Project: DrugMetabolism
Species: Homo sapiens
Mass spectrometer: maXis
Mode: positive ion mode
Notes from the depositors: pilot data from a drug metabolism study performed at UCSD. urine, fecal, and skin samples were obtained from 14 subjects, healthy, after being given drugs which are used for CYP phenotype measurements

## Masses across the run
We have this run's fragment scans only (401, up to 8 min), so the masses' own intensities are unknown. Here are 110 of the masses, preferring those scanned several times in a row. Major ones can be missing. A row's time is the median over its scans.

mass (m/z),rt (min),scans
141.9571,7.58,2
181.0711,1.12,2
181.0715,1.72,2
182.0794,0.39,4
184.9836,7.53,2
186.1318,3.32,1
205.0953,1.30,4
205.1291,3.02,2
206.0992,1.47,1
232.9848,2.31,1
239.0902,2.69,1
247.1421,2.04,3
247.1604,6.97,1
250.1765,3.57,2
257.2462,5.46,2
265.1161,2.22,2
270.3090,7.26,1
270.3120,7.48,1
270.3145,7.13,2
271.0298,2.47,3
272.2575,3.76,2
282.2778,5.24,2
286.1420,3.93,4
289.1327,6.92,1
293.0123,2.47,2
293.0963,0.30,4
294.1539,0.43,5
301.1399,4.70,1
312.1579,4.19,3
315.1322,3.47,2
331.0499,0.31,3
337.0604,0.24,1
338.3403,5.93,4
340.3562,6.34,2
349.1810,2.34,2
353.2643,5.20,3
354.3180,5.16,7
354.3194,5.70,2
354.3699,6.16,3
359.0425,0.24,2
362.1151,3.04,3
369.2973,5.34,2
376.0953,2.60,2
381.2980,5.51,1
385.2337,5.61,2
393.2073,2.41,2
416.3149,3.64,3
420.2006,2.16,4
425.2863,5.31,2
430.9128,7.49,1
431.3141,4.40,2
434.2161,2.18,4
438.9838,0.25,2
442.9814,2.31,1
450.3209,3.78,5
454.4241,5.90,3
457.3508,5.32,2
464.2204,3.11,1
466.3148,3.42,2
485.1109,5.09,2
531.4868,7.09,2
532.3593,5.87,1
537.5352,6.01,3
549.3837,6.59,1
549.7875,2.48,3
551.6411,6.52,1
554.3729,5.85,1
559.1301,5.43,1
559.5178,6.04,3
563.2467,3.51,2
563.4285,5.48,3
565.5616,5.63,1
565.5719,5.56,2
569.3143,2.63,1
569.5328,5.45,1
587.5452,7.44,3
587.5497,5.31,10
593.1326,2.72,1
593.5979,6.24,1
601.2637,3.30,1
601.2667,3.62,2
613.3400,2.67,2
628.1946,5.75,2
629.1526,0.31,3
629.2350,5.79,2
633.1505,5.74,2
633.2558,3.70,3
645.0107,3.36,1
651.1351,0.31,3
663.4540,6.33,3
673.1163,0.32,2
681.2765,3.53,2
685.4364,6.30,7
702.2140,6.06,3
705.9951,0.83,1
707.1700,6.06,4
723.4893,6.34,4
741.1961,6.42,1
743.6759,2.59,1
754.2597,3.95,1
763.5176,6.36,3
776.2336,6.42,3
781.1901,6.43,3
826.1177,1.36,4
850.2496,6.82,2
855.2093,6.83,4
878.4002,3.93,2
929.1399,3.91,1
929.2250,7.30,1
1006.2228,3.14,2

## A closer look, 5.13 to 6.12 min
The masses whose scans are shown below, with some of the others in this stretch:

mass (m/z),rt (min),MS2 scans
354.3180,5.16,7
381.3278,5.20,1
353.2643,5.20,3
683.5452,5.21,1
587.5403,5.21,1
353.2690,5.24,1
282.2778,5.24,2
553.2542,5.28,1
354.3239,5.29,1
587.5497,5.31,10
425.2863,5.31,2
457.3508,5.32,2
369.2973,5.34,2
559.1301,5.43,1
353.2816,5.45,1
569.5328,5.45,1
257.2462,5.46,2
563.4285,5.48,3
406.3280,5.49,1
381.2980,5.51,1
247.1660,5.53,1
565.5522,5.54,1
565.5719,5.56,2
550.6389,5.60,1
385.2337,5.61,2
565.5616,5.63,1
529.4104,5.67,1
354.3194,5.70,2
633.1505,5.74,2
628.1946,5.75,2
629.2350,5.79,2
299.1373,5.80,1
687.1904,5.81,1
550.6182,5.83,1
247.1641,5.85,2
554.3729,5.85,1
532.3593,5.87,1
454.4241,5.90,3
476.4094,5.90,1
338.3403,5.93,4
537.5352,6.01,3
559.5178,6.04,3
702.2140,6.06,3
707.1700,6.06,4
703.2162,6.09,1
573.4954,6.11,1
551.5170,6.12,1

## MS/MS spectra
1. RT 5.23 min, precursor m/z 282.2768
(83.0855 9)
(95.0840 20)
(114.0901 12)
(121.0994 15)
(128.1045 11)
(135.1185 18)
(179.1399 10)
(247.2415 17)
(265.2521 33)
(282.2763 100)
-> Tentatively the lipid FA 18:1 amide (C18H35NO, [M+H]+). Estimated probability 0.53.
Peak formulas, by exact mass: 83.0855: C6H11+; 95.0840: C7H11+; 114.0901: C6H12NO+; 121.0994: C9H13+; 247.2415: C18H31+ (loss of H2O + NH3); 265.2521: C18H33O+ (loss of NH3); 282.2763: C18H36NO+ precursor

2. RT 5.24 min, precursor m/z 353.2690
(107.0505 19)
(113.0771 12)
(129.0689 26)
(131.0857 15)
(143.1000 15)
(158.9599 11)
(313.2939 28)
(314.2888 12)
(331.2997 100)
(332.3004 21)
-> Best ion formula, uncertain: C19H38NaO4+. This ion alone may not settle the call. Some main peaks are unassigned, so the spectrum may be mixed.

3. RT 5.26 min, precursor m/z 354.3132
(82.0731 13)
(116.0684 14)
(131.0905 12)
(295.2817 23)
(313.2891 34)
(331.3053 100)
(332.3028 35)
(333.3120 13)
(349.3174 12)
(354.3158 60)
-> Not annotated.

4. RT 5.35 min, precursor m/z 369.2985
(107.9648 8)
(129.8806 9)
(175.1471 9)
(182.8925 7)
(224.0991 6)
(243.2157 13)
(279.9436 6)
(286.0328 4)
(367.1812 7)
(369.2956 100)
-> Best ion formula, uncertain: C20H42NaO4+. This ion alone may not settle the call.

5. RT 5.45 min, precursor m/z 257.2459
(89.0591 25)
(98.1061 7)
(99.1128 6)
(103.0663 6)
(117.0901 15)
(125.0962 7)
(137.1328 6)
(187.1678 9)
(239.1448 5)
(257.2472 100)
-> C16H33O2+; most likely C16H32O2 as [M+H]+. No structure assigned. Estimated probability 0.71.
Ranked candidates for C16H32O2 [M+H]+: Dodecyl isobutyrate, CCCCCCCCCCCCOC(=O)C(C)C: 0.17; Tetradecyl acetate, CCCCCCCCCCCCCCOC(C)=O: 0.09; Dodecyl butyrate, CCCCCCCCCCCCOC(=O)CCC: 0.07; 10-methylundecyl butanoate, CCCC(=O)OCCCCCCCCCC(C)C: 0.06; none of these: 0.61
Peak formulas, by exact mass: 117.0901: C6H13O2+; 125.0962: C8H13O+; 137.1328: C10H17+; 187.1678: C11H23O2+ (loss of C5H10); 257.2472: C16H33O2+ precursor

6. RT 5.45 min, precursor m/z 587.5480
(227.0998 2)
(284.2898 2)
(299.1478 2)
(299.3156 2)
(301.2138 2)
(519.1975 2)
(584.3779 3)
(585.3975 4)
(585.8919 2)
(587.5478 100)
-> Composition C36H72N2NaO2+; not identified further. This ion alone may not settle the call.

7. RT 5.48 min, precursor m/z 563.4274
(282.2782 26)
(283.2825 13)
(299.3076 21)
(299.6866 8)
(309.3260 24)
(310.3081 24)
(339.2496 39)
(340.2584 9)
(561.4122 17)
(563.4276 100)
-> Best ion formula, uncertain: C32H60NaO6+. A better scan would help confirm this.

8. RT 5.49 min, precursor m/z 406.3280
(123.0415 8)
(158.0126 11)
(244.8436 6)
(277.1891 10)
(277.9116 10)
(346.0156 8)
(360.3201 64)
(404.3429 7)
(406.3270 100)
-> Best ion formula, uncertain: C25H44NO3+.

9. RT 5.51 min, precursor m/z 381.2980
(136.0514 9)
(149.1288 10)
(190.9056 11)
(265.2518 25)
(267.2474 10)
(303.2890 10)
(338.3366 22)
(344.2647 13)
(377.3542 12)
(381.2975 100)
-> Composition C21H42NaO4+; not identified further. This ion alone may not settle the call.

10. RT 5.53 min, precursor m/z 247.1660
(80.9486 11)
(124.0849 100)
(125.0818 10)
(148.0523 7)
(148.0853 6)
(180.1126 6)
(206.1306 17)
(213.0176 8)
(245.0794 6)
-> Best ion formula, uncertain: C12H19N6+. A better scan would help confirm this. Estimated probability 0.83.
Peak formulas, by exact mass: 124.0849: C6H10N3+; 125.0818: C5H9N4+; 148.0853: C8H10N3+ (loss of C4H9N3)

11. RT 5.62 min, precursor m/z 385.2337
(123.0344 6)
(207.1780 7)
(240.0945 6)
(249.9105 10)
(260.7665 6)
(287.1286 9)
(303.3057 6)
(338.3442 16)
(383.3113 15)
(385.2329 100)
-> Composition C22H34NaO4+; not identified further. This ion alone may not settle the call.

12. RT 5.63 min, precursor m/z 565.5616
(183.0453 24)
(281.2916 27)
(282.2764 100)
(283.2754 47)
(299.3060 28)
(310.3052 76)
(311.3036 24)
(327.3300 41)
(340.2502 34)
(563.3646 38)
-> Composition C36H73N2O2+; not identified further. A better scan would help confirm this.

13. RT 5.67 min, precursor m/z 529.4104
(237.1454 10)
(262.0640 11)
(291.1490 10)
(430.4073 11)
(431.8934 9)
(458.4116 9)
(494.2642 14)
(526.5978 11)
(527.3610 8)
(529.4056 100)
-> Best ion formula, uncertain: C28H58NaO7+. This ion alone may not settle the call.

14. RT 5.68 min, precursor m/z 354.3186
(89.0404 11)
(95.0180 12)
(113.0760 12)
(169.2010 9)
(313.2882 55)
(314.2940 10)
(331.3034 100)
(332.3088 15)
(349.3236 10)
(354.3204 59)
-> Unknown.

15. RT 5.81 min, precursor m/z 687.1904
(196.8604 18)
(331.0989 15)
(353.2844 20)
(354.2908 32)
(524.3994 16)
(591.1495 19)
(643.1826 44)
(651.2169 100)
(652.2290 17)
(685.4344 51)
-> Unassigned.

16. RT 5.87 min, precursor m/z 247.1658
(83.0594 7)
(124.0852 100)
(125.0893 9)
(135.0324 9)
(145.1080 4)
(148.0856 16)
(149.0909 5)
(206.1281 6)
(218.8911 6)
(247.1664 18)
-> Best ion formula, uncertain: C12H19N6+. Estimated probability 0.74.
Peak formulas, by exact mass: 83.0594: C4H7N2+; 124.0852: C6H10N3+; 148.0856: C8H10N3+ (loss of C4H9N3); 247.1664: C12H19N6+ precursor

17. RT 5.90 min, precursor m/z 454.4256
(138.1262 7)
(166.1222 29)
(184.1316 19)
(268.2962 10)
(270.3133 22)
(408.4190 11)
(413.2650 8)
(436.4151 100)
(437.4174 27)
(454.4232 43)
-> [M+H]+ of C28H55NO3; a weak lead is 10-(octadecylamino)-10-oxodecanoic acid, CCCCCCCCCCCCCCCCCCNC(=O)CCCCCCCCC(=O)O or something close to it. Estimated probability 0.64.
Peak formulas, by exact mass: 138.1262: C9H16N+; 166.1222: C10H16NO+; 184.1316: C10H18NO2+; 268.2962: C18H38N+; 270.3133: C18H40N+; 408.4190: C27H54NO+ (loss of CH2O2); 436.4151: C28H54NO2+ (loss of H2O); 454.4232: C28H56NO3+ precursor

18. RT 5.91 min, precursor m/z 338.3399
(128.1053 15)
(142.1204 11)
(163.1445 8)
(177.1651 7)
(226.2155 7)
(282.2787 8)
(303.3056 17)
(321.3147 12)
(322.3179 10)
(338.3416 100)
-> Best ion formula, uncertain: C22H44NO+. Estimated probability 0.81.
Peak formulas, by exact mass: 128.1053: C7H14NO+; 142.1204: C8H16NO+; 226.2155: C14H28NO+; 282.2787: C18H36NO+ (loss of C4H8); 303.3056: C22H39+ (loss of H2O + NH3); 321.3147: C22H41O+ (loss of NH3); 338.3416: C22H44NO+ precursor

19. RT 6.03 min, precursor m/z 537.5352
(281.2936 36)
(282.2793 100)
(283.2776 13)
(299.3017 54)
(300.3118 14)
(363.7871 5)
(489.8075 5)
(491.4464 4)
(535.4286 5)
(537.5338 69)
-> [M+H]+ of C34H68N2O2; a weak lead is N-[2-(hexadecanoylamino)ethyl]hexadecanamide, CCCCCCCCCCCCCCCC(=O)NCCNC(=O)CCCCCCCCCCCCCCC or something close to it. Estimated probability 0.63.
Peak formulas, by exact mass: 281.2936: C18H37N2+; 282.2793: C18H36NO+; 299.3017: C18H39N2O+; 537.5338: C34H69N2O2+ precursor

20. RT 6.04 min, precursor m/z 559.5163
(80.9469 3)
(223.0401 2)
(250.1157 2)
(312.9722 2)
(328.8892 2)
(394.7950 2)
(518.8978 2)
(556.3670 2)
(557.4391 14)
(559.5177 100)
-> Appears at about the same time as scan 19, and the two masses fit one molecule, C34H68N2O2, as [M+H]+ there and [M+Na]+ here. So this ion is probably C34H68N2NaO2+.

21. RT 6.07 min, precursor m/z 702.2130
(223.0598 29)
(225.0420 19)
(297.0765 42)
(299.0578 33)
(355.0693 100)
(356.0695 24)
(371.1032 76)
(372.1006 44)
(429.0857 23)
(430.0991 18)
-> Reads as siloxane background ion. Estimated probability 0.95.

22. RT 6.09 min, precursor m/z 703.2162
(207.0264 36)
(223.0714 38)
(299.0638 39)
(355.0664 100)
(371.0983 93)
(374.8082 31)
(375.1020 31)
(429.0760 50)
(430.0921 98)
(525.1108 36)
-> Reads as siloxane background ion. A better scan would help confirm this. Estimated probability 0.93.

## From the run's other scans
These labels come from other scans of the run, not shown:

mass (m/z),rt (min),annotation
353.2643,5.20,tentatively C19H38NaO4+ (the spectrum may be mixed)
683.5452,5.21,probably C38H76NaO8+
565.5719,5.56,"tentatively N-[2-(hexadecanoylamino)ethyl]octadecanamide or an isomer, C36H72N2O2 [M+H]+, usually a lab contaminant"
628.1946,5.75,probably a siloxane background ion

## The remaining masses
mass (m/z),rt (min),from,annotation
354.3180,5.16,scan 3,unknown
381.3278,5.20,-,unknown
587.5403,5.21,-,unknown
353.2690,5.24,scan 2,tentatively C19H38NaO4+ (the spectrum may be mixed)
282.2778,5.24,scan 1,"tentatively FA 18:1 amide, C18H35NO [M+H]+, usually a lab contaminant"
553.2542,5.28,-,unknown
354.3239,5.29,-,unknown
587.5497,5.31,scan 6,probably C36H72N2NaO2+
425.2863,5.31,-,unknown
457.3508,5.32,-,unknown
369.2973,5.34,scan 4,tentatively C20H42NaO4+
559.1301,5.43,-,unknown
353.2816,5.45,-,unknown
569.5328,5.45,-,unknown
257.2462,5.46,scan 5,probably C16H32O2 [M+H]+
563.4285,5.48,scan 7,tentatively C32H60NaO6+
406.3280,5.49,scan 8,tentatively C25H44NO3+
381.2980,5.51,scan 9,probably C21H42NaO4+
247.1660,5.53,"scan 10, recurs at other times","tentatively C12H19N6+ (perhaps background, or a peak's tail)"
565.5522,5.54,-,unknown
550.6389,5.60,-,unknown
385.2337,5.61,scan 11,probably C22H34NaO4+
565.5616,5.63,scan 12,probably C36H73N2O2+
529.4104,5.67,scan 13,tentatively C28H58NaO7+
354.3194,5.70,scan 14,unknown
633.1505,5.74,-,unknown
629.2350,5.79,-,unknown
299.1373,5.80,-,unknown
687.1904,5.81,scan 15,unknown
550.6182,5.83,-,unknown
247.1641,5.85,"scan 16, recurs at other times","tentatively C12H19N6+ (perhaps background, or a peak's tail)"
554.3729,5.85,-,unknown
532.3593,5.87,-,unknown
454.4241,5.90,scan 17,"tentatively 10-(octadecylamino)-10-oxodecanoic acid or an isomer, C28H55NO3 [M+H]+, usually a lab contaminant"
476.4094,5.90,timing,"probably [M+Na]+ of the molecule that gives 454.4241 (tentatively 10-(octadecylamino)-10-oxodecanoic acid or an isomer), usually a lab contaminant"
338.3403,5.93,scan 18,tentatively C22H44NO+
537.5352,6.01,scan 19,"tentatively N-[2-(hexadecanoylamino)ethyl]hexadecanamide or an isomer, C34H68N2O2 [M+H]+, usually a lab contaminant"
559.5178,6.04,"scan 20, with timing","probably [M+Na]+ of the molecule that gives 537.5352 (tentatively N-[2-(hexadecanoylamino)ethyl]hexadecanamide or an isomer), usually a lab contaminant"
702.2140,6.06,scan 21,probably a siloxane background ion
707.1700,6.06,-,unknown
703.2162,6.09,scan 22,probably a siloxane background ion
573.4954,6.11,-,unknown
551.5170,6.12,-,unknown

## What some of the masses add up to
- At 5.90 min, 2 masses probably come from one molecule, tentatively 10-(octadecylamino)-10-oxodecanoic acid or an isomer (C28H55NO3), usually a lab contaminant: 454.4241 [M+H]+ and 476.4094 [M+Na]+.
- At 6.01 min, 2 masses probably come from one molecule, tentatively N-[2-(hexadecanoylamino)ethyl]hexadecanamide or an isomer (C34H68N2O2), usually a lab contaminant: 537.5352 [M+H]+ and 559.5178 [M+Na]+.